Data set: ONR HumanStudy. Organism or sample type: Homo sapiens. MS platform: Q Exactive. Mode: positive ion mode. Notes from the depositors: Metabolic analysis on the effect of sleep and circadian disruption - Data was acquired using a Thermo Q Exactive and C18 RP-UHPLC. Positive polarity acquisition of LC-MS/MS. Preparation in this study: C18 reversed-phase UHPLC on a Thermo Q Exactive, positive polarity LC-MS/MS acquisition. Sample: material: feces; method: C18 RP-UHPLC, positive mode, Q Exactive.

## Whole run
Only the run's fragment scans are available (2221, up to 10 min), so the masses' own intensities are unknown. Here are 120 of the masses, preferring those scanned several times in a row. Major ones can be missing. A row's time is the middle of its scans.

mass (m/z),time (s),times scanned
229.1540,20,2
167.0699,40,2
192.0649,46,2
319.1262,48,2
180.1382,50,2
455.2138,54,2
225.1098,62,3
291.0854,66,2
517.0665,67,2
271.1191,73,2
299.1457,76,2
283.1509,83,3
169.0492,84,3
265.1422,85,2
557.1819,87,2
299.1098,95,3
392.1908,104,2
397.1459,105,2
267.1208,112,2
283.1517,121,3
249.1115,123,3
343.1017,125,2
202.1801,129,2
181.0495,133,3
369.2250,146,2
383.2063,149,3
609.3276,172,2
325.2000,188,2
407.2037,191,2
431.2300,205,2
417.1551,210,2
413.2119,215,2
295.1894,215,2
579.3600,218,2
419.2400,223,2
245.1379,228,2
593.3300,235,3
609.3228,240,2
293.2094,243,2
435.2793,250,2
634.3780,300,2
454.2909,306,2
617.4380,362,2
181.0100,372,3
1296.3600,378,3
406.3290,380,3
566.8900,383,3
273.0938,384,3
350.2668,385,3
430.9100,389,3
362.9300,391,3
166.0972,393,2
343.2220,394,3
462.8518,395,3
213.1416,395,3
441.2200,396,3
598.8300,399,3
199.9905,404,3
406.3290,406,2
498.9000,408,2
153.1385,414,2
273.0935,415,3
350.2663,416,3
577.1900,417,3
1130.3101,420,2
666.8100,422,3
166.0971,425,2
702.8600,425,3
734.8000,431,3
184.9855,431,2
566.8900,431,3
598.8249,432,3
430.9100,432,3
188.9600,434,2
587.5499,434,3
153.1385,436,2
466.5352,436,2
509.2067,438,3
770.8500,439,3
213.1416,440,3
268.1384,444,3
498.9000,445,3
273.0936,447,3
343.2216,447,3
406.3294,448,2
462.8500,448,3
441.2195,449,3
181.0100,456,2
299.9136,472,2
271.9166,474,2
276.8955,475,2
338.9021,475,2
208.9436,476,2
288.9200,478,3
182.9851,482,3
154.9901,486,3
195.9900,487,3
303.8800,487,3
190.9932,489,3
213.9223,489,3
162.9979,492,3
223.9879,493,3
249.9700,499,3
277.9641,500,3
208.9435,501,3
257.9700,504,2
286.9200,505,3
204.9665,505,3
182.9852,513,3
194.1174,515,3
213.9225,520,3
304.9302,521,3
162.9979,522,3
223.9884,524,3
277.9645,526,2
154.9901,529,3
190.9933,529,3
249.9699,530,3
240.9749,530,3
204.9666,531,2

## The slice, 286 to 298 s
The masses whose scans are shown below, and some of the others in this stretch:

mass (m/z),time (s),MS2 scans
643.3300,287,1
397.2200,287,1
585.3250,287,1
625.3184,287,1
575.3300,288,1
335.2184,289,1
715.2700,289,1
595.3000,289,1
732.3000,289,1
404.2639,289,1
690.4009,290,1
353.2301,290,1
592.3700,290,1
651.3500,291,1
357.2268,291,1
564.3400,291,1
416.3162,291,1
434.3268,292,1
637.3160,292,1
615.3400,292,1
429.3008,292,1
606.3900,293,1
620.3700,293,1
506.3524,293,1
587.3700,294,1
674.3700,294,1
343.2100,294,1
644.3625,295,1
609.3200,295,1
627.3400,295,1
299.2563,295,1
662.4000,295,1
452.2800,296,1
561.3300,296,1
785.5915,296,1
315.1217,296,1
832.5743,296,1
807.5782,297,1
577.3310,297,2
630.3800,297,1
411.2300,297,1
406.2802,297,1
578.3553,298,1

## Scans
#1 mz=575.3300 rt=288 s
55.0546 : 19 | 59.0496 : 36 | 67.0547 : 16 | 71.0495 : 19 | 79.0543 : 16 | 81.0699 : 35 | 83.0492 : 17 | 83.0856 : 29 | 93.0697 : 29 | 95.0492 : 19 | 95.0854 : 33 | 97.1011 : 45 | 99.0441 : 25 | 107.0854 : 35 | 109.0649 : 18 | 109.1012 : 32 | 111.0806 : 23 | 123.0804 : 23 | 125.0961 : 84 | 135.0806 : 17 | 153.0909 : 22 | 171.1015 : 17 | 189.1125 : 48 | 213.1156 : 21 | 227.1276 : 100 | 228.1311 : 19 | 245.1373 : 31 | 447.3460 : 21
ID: Small ions: 109.1012 C8H13+, 107.0854 C8H11+, 97.1011 C7H13+, 95.0854 C7H11+, 93.0697 C7H9+, 83.0856 C6H11+, 81.0699 C6H9+, 79.0543 C6H7+, 67.0547 C5H7+, 59.0496 C3H7O+, 55.0546 C4H7+.

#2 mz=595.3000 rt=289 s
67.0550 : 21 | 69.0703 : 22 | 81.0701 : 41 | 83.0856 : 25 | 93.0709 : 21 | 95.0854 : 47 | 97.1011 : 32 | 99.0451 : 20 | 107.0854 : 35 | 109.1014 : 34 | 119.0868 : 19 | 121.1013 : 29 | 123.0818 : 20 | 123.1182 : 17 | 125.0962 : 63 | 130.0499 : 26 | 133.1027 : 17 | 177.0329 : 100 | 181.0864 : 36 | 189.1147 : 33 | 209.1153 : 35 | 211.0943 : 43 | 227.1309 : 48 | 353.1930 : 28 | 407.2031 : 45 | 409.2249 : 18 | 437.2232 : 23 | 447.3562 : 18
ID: Small ions: 130.0499 C5H8NO3+, 121.1013 C9H13+, 109.1014 C8H13+, 107.0854 C8H11+, 99.0451 C5H7O2+, 97.1011 C7H13+, 95.0854 C7H11+, 93.0709 C7H9+, 83.0856 C6H11+, 81.0701 C6H9+, 69.0703 C5H9+, 67.0550 C5H7+.

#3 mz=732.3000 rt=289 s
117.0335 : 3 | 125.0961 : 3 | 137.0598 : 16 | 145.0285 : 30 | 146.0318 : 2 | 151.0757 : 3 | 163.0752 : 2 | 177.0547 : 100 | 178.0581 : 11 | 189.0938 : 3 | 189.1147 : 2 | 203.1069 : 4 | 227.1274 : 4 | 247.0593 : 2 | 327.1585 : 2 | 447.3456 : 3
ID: Tentatively COc1cc(C=CC(=O)OCC(Cc2ccc(O)c(OC)c2)C(COC(=O)C=Cc2ccc(O)c(OC)c2)Cc2ccc(O)c(OC)c2)ccc1O (C40H42O12, [M+NH4]+).
Peak assignments:
  227.1274 C12H19O4+
  177.0547 C10H9O3+
  145.0285 C9H5O2+
  137.0598 C8H9O2+
Candidates for C40H42O12 [M+NH4]+, with the chance of each:
  COc1cc(C=CC(=O)OCC(Cc2ccc(O)c(OC)c2)C(COC(=O)C=Cc2ccc(O)c(OC)c2)Cc2ccc(O)c(OC)c2)ccc1O, p=63%
  COc1ccc(C=CC(=O)OCC(Cc2ccc(O)c(OC)c2)C(COC(=O)C=Cc2ccc(O)c(OC)c2)Cc2ccc(O)c(OC)c2)cc1O, p=7%
  other, p=30%

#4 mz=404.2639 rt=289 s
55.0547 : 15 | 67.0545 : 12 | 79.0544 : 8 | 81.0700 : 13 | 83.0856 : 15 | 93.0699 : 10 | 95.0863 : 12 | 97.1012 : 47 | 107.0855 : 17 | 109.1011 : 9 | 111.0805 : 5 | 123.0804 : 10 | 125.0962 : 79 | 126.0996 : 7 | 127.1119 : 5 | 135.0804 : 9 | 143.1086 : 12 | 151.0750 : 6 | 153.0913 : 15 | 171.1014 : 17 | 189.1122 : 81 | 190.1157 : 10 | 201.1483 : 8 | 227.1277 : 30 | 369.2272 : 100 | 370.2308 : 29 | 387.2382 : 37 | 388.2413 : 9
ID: Likely formula C20H34O7 ([M+NH4]+, ion C20H38NO7+).
Peak assignments:
  387.2382 C20H35O7+
  369.2272 C20H33O6+
  227.1277 C12H19O4+
  201.1483 C11H21O3+
  189.1122 C9H17O4+
  171.1014 C9H15O3+
  153.0913 C9H13O2+
  151.0750 C9H11O2+
  135.0804 C9H11O+
  127.1119 C8H15O+
  111.0805 C7H11O+
  109.1011 C8H13+
  107.0855 C8H11+
  97.1012 C7H13+
  95.0863 C7H11+
  93.0699 C7H9+
  83.0856 C6H11+
  81.0700 C6H9+
  79.0544 C6H7+
  67.0545 C5H7+
  55.0547 C4H7+

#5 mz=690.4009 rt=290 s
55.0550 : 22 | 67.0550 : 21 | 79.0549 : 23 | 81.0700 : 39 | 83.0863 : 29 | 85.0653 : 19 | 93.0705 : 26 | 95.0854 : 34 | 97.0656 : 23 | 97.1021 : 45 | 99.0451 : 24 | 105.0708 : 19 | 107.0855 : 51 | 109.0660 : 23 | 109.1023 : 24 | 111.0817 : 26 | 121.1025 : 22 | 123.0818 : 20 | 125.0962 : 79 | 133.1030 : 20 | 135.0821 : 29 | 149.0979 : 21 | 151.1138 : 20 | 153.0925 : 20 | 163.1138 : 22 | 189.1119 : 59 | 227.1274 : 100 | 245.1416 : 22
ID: Small ions: 109.1023 C8H13+, 107.0855 C8H11+, 105.0708 C8H9+, 99.0451 C5H7O2+, 97.1021 C7H13+, 97.0656 C6H9O+, 95.0854 C7H11+, 93.0705 C7H9+, 85.0653 C5H9O+, 83.0863 C6H11+, 81.0700 C6H9+, 79.0549 C6H7+, 67.0550 C5H7+, 55.0550 C4H7+.

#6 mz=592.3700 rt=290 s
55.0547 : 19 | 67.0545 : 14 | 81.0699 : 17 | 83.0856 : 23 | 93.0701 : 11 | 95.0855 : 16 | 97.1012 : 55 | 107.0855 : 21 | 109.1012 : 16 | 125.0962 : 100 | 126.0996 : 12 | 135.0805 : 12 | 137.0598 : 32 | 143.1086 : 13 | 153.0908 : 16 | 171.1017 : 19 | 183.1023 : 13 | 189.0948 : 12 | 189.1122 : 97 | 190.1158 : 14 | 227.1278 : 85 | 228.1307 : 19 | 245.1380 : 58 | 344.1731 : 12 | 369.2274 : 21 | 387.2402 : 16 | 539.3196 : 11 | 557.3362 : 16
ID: Likely formula C29H50O11 ([M+NH4]+, ion C29H54NO11+).
Peak assignments:
  539.3196 C29H47O9+
  387.2402 C20H35O7+
  369.2274 C20H33O6+
  245.1380 C12H21O5+
  227.1278 C12H19O4+
  189.1122 C9H17O4+
  183.1023 C10H15O3+
  171.1017 C9H15O3+
  153.0908 C9H13O2+
  137.0598 C8H9O2+
  135.0805 C9H11O+
  109.1012 C8H13+
  107.0855 C8H11+
  97.1012 C7H13+
  95.0855 C7H11+
  93.0701 C7H9+
  83.0856 C6H11+
  81.0699 C6H9+
  67.0545 C5H7+
  55.0547 C4H7+

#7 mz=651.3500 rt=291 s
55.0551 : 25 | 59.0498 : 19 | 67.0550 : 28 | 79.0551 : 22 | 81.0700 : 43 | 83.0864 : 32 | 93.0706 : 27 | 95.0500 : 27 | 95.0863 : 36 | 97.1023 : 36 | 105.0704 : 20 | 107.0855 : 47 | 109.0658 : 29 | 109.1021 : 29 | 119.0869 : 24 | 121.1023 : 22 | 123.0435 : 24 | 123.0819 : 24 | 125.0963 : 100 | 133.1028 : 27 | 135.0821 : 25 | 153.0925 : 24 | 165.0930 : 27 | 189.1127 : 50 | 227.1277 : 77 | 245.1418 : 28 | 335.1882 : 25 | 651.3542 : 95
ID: Small ions: 121.1023 C9H13+, 109.1021 C8H13+, 109.0658 C7H9O+, 107.0855 C8H11+, 105.0704 C8H9+, 97.1023 C7H13+, 95.0863 C7H11+, 95.0500 C6H7O+, 93.0706 C7H9+, 83.0864 C6H11+, 81.0700 C6H9+, 79.0551 C6H7+, 67.0550 C5H7+, 59.0498 C3H7O+, 55.0551 C4H7+.

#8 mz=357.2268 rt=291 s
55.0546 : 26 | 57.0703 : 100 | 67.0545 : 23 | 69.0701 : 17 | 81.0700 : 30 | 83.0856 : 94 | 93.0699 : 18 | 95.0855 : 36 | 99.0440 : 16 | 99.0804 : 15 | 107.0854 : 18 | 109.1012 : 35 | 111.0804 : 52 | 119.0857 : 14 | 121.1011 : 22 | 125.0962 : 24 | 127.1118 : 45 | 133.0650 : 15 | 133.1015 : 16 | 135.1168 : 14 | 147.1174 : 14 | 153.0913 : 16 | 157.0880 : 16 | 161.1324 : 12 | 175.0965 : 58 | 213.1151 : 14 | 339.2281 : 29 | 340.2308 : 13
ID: Ion formula probably C19H33O6+.
Peak assignments:
  175.0965 C8H15O4+
  161.1324 C12H17+
  153.0913 C9H13O2+
  147.1174 C11H15+
  135.1168 C10H15+
  133.1015 C10H13+
  133.0650 C9H9O+
  127.1118 C8H15O+
  121.1011 C9H13+
  119.0857 C9H11+
  111.0804 C7H11O+
  109.1012 C8H13+
  107.0854 C8H11+
  99.0804 C6H11O+
  99.0440 C5H7O2+
  95.0855 C7H11+
  93.0699 C7H9+
  83.0856 C6H11+
  81.0700 C6H9+
  69.0701 C5H9+
  67.0545 C5H7+
  57.0703 C4H9+
  55.0546 C4H7+

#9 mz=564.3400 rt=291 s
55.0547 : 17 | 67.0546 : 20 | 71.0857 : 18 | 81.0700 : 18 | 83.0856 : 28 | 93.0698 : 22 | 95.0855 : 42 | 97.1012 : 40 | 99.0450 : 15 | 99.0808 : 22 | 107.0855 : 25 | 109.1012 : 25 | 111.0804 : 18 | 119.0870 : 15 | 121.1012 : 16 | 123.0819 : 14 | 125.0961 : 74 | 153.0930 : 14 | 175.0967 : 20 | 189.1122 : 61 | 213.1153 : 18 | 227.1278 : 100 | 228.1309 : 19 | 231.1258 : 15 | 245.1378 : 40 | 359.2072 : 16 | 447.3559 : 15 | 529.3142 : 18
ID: Small ions: 121.1012 C9H13+, 109.1012 C8H13+, 107.0855 C8H11+, 99.0450 C5H7O2+, 97.1012 C7H13+, 95.0855 C7H11+, 93.0698 C7H9+, 83.0856 C6H11+, 81.0700 C6H9+, 71.0857 C5H11+, 67.0546 C5H7+, 55.0547 C4H7+. Ranked ion formulas (unconfirmed): C27H50NO11+, score 0.12.

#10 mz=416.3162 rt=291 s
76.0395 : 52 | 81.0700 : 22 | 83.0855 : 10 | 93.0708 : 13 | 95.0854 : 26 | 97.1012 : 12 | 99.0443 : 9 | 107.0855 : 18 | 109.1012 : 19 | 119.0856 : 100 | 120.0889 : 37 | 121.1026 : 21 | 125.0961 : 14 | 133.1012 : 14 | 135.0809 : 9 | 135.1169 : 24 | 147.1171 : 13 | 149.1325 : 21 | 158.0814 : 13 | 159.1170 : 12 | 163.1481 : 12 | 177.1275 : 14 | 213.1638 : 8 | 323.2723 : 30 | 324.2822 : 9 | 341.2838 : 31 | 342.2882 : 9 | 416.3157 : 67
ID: Composition C26H42NO3+; not identified further. Likely class: Steroids and steroid derivatives.
Peak assignments:
  416.3157 precursor
  341.2838 C24H37O+
  323.2723 C24H35+
  213.1638 C16H21+
  177.1275 C12H17O+
  163.1481 C12H19+
  159.1170 C12H15+
  158.0814 C7H12NO3+
  149.1325 C11H17+
  147.1171 C11H15+
  135.1169 C10H15+
  135.0809 C9H11O+
  133.1012 C10H13+
  119.0856 C9H11+
  109.1012 C8H13+
  107.0855 C8H11+
  99.0443 C5H7O2+
  97.1012 C7H13+
  95.0854 C7H11+
  93.0708 C7H9+
  83.0855 C6H11+
  81.0700 C6H9+
  76.0395 C2H6NO2+

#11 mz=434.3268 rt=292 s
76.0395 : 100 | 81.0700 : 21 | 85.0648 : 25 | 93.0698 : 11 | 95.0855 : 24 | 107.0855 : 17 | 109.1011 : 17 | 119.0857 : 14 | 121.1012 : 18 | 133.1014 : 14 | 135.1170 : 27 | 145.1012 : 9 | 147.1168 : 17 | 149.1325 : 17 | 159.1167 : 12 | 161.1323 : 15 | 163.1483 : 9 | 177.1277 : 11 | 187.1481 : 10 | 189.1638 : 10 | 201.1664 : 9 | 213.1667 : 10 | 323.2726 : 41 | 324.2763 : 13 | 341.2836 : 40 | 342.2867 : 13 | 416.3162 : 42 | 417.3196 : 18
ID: Formula C26H43NO4, ion [M+H]+. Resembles Glycolithocholic acid (CC(CCC(=O)NCC(=O)O)C1CCC2C3CCC4CC(O)CCC4(C)C3CCC12C) but not peak for peak; possibly an isomer.
Peak assignments:
  416.3162 C26H42NO3+
  341.2836 C24H37O+
  323.2726 C24H35+
  189.1638 C14H21+
  187.1481 C14H19+
  163.1483 C12H19+
  161.1323 C12H17+
  159.1167 C12H15+
  149.1325 C11H17+
  147.1168 C11H15+
  145.1012 C11H13+
  135.1170 C10H15+
  133.1014 C10H13+
  121.1012 C9H13+
  119.0857 C9H11+
  109.1011 C8H13+
  107.0855 C8H11+
  95.0855 C7H11+
  93.0698 C7H9+
  85.0648 C5H9O+
  81.0700 C6H9+
  76.0395 C2H6NO2+

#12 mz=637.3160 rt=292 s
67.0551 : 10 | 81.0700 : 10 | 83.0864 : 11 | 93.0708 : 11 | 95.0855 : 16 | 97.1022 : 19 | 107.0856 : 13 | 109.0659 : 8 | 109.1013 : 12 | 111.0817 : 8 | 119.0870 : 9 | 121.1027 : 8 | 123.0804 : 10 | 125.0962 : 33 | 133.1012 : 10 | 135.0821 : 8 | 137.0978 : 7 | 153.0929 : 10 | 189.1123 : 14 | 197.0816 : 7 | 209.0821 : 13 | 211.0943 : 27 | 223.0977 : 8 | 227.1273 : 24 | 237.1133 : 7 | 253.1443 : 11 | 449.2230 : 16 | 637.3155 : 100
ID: Small ions: 133.1012 C10H13+, 109.1013 C8H13+, 109.0659 C7H9O+, 107.0856 C8H11+, 97.1022 C7H13+, 95.0855 C7H11+, 93.0708 C7H9+, 83.0864 C6H11+, 81.0700 C6H9+, 67.0551 C5H7+.

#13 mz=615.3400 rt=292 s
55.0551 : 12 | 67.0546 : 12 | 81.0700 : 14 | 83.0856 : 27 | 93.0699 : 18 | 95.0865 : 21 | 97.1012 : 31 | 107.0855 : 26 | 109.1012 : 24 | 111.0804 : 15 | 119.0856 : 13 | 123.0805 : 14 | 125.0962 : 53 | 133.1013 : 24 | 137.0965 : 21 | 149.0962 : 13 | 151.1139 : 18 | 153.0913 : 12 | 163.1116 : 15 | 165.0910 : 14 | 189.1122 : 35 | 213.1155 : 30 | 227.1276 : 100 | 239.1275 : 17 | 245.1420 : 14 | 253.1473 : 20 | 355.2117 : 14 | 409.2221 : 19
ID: Small ions: 133.1013 C10H13+, 119.0856 C9H11+, 109.1012 C8H13+, 107.0855 C8H11+, 97.1012 C7H13+, 95.0865 C7H11+, 93.0699 C7H9+, 83.0856 C6H11+, 81.0700 C6H9+, 67.0546 C5H7+, 55.0551 C4H7+.

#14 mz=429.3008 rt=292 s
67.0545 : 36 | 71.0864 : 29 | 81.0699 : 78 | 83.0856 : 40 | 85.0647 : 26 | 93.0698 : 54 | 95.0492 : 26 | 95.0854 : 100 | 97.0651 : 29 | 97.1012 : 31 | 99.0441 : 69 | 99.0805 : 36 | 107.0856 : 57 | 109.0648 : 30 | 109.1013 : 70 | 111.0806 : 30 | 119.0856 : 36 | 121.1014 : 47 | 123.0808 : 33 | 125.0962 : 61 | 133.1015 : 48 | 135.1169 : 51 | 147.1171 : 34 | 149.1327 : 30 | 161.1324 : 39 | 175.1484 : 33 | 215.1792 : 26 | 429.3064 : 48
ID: Composition C27H41O4+; not identified further.
Peak assignments:
  215.1792 C16H23+
  175.1484 C13H19+
  161.1324 C12H17+
  149.1327 C11H17+
  147.1171 C11H15+
  135.1169 C10H15+
  133.1015 C10H13+
  121.1014 C9H13+
  119.0856 C9H11+
  111.0806 C7H11O+
  109.1013 C8H13+
  109.0648 C7H9O+
  107.0856 C8H11+
  99.0805 C6H11O+
  99.0441 C5H7O2+
  97.1012 C7H13+
  97.0651 C6H9O+
  95.0854 C7H11+
  95.0492 C6H7O+
  93.0698 C7H9+
  85.0647 C5H9O+
  83.0856 C6H11+
  81.0699 C6H9+
  71.0864 C5H11+
  67.0545 C5H7+

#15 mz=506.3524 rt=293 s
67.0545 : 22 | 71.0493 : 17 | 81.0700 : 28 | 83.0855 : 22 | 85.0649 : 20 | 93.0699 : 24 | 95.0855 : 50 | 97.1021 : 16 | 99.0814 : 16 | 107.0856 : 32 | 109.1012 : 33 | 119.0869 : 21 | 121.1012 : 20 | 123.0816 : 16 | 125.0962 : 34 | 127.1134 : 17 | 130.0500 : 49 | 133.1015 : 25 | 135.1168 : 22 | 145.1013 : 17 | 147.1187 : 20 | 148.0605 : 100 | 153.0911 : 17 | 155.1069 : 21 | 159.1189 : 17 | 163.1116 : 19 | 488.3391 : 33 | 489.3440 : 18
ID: Small ions: 145.1013 C11H13+, 135.1168 C10H15+, 133.1015 C10H13+, 130.0500 C5H8NO3+, 121.1012 C9H13+, 109.1012 C8H13+, 107.0856 C8H11+, 99.0814 C6H11O+, 97.1021 C7H13+, 95.0855 C7H11+, 93.0699 C7H9+, 83.0855 C6H11+, 81.0700 C6H9+, 67.0545 C5H7+.

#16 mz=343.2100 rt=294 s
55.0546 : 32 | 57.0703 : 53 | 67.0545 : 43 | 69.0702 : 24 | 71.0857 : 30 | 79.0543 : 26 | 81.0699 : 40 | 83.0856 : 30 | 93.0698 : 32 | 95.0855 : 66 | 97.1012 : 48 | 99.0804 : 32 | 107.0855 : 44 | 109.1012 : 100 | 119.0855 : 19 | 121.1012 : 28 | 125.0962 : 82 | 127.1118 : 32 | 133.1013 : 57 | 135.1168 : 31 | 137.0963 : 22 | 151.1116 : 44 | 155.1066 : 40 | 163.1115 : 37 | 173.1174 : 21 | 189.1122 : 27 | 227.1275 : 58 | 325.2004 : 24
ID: Composition C18H31O6+; not identified further.
Peak assignments:
  325.2004 C18H29O5+
  227.1275 C12H19O4+
  189.1122 C9H17O4+
  173.1174 C9H17O3+
  163.1115 C11H15O+
  155.1066 C9H15O2+
  151.1116 C10H15O+
  137.0963 C9H13O+
  135.1168 C10H15+
  133.1013 C10H13+
  127.1118 C8H15O+
  121.1012 C9H13+
  119.0855 C9H11+
  109.1012 C8H13+
  107.0855 C8H11+
  99.0804 C6H11O+
  97.1012 C7H13+
  95.0855 C7H11+
  93.0698 C7H9+
  83.0856 C6H11+
  81.0699 C6H9+
  79.0543 C6H7+
  71.0857 C5H11+
  69.0702 C5H9+
  67.0545 C5H7+
  57.0703 C4H9+
  55.0546 C4H7+

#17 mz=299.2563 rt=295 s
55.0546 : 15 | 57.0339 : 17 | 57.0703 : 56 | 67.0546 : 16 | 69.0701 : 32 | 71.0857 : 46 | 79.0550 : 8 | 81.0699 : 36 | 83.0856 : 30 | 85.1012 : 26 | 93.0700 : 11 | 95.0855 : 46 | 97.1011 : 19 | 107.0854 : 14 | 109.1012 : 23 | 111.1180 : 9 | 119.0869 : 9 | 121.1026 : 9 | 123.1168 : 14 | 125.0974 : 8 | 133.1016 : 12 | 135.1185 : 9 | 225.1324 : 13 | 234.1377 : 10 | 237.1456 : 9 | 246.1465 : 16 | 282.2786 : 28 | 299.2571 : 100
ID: Composition C18H35O3+; not identified further. Likely class: Glycerolipids.
Peak assignments:
  299.2571 precursor
  133.1016 C10H13+
  123.1168 C9H15+
  111.1180 C8H15+
  109.1012 C8H13+
  107.0854 C8H11+
  97.1011 C7H13+
  95.0855 C7H11+
  93.0700 C7H9+
  85.1012 C6H13+
  83.0856 C6H11+
  81.0699 C6H9+
  79.0550 C6H7+
  71.0857 C5H11+
  69.0701 C5H9+
  67.0546 C5H7+
  57.0703 C4H9+
  57.0339 C3H5O+
  55.0546 C4H7+

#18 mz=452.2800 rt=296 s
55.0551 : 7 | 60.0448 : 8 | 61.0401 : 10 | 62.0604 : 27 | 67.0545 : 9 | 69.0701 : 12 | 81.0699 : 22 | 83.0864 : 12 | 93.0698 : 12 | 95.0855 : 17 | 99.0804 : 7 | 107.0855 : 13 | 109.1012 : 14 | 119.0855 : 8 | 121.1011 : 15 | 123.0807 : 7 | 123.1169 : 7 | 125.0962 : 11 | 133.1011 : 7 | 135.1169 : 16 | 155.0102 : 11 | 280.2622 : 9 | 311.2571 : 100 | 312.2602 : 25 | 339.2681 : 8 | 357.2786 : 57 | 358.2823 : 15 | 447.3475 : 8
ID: A weak lead: LPE 16:1, C21H42NO7P, [M+H]+.
Peak assignments:
  311.2571 C19H35O3+
  280.2622 C18H34NO+
  155.0102 C3H8O5P+
  135.1169 C10H15+
  133.1011 C10H13+
  123.1169 C9H15+
  121.1011 C9H13+
  119.0855 C9H11+
  109.1012 C8H13+
  107.0855 C8H11+
  99.0804 C6H11O+
  95.0855 C7H11+
  93.0698 C7H9+
  83.0864 C6H11+
  81.0699 C6H9+
  69.0701 C5H9+
  67.0545 C5H7+
  62.0604 C2H8NO+
  60.0448 C2H6NO+
  55.0551 C4H7+

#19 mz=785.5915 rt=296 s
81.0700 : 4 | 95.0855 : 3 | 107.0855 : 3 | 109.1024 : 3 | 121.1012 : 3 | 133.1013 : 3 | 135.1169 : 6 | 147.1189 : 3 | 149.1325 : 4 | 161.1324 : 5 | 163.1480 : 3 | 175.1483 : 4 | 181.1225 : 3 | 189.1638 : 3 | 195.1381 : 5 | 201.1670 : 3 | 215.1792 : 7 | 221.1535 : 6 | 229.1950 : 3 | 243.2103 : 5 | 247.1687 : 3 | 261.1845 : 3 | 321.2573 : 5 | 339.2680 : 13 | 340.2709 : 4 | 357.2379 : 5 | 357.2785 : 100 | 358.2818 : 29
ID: Composition C48H81O8+; not identified further.
Peak assignments:
  357.2785 C24H37O2+
  339.2680 C24H35O+
  321.2573 C24H33+
  243.2103 C18H27+
  221.1535 C14H21O2+
  215.1792 C16H23+
  195.1381 C12H19O2+
  175.1483 C13H19+
  161.1324 C12H17+
  149.1325 C11H17+
  135.1169 C10H15+
  81.0700 C6H9+

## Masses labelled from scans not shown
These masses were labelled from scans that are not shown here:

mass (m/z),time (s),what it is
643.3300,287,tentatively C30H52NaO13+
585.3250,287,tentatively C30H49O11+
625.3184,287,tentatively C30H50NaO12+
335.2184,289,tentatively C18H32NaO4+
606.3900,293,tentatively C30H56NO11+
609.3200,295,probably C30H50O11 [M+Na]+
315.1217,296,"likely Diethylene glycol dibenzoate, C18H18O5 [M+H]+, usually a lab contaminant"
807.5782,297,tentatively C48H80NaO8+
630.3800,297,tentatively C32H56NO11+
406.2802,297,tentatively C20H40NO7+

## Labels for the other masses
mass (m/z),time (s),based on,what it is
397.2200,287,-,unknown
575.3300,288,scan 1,unknown
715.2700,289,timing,probably [M+H]+ of the molecule that gives 732.3000 (C40H42O12)
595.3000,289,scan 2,unknown
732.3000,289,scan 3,"tentatively COc1cc(C=CC(=O)OCC(Cc2ccc(O)c(OC)c2)C(COC(=O)C=Cc2ccc(O)c(OC)c2)Cc2ccc(O)c(OC)c2)ccc1O, C40H42O12 [M+NH4]+"
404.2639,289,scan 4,probably C20H34O7 [M+NH4]+
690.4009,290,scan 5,unknown
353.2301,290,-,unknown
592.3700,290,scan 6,probably C29H50O11 [M+NH4]+
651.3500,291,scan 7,unknown
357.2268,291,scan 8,tentatively C19H33O6+
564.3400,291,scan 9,unknown
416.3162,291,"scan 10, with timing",probably [M+H-H2O]+ of the molecule that gives 434.3268 (tentatively Glycolithocholic acid or an isomer)
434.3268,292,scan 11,"tentatively Glycolithocholic acid or an isomer, C26H43NO4 [M+H]+"
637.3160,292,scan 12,unknown
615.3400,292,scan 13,unknown
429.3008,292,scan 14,C27H41O4+
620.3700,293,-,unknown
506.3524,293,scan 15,unknown
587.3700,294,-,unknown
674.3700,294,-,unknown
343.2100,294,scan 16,C18H31O6+
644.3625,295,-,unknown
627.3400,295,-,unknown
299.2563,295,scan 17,C18H35O3+
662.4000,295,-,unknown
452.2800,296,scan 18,"tentatively LPE 16:1, C21H42NO7P [M+H]+"
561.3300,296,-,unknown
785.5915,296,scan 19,C48H81O8+
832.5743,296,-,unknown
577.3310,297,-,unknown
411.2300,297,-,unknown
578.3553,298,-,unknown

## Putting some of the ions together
- At 289 s, 2 masses probably come from one molecule, tentatively COc1cc(C=CC(=O)OCC(Cc2ccc(O)c(OC)c2)C(COC(=O)C=Cc2ccc(O)c(OC)c2)Cc2ccc(O)c(OC)c2)ccc1O (C40H42O12): 732.3000 [M+NH4]+ and 715.2700 [M+H]+.
- At 292 s, 2 masses probably come from one molecule, tentatively Glycolithocholic acid or an isomer (C26H43NO4): 434.3268 [M+H]+ and 416.3162 [M+H-H2O]+.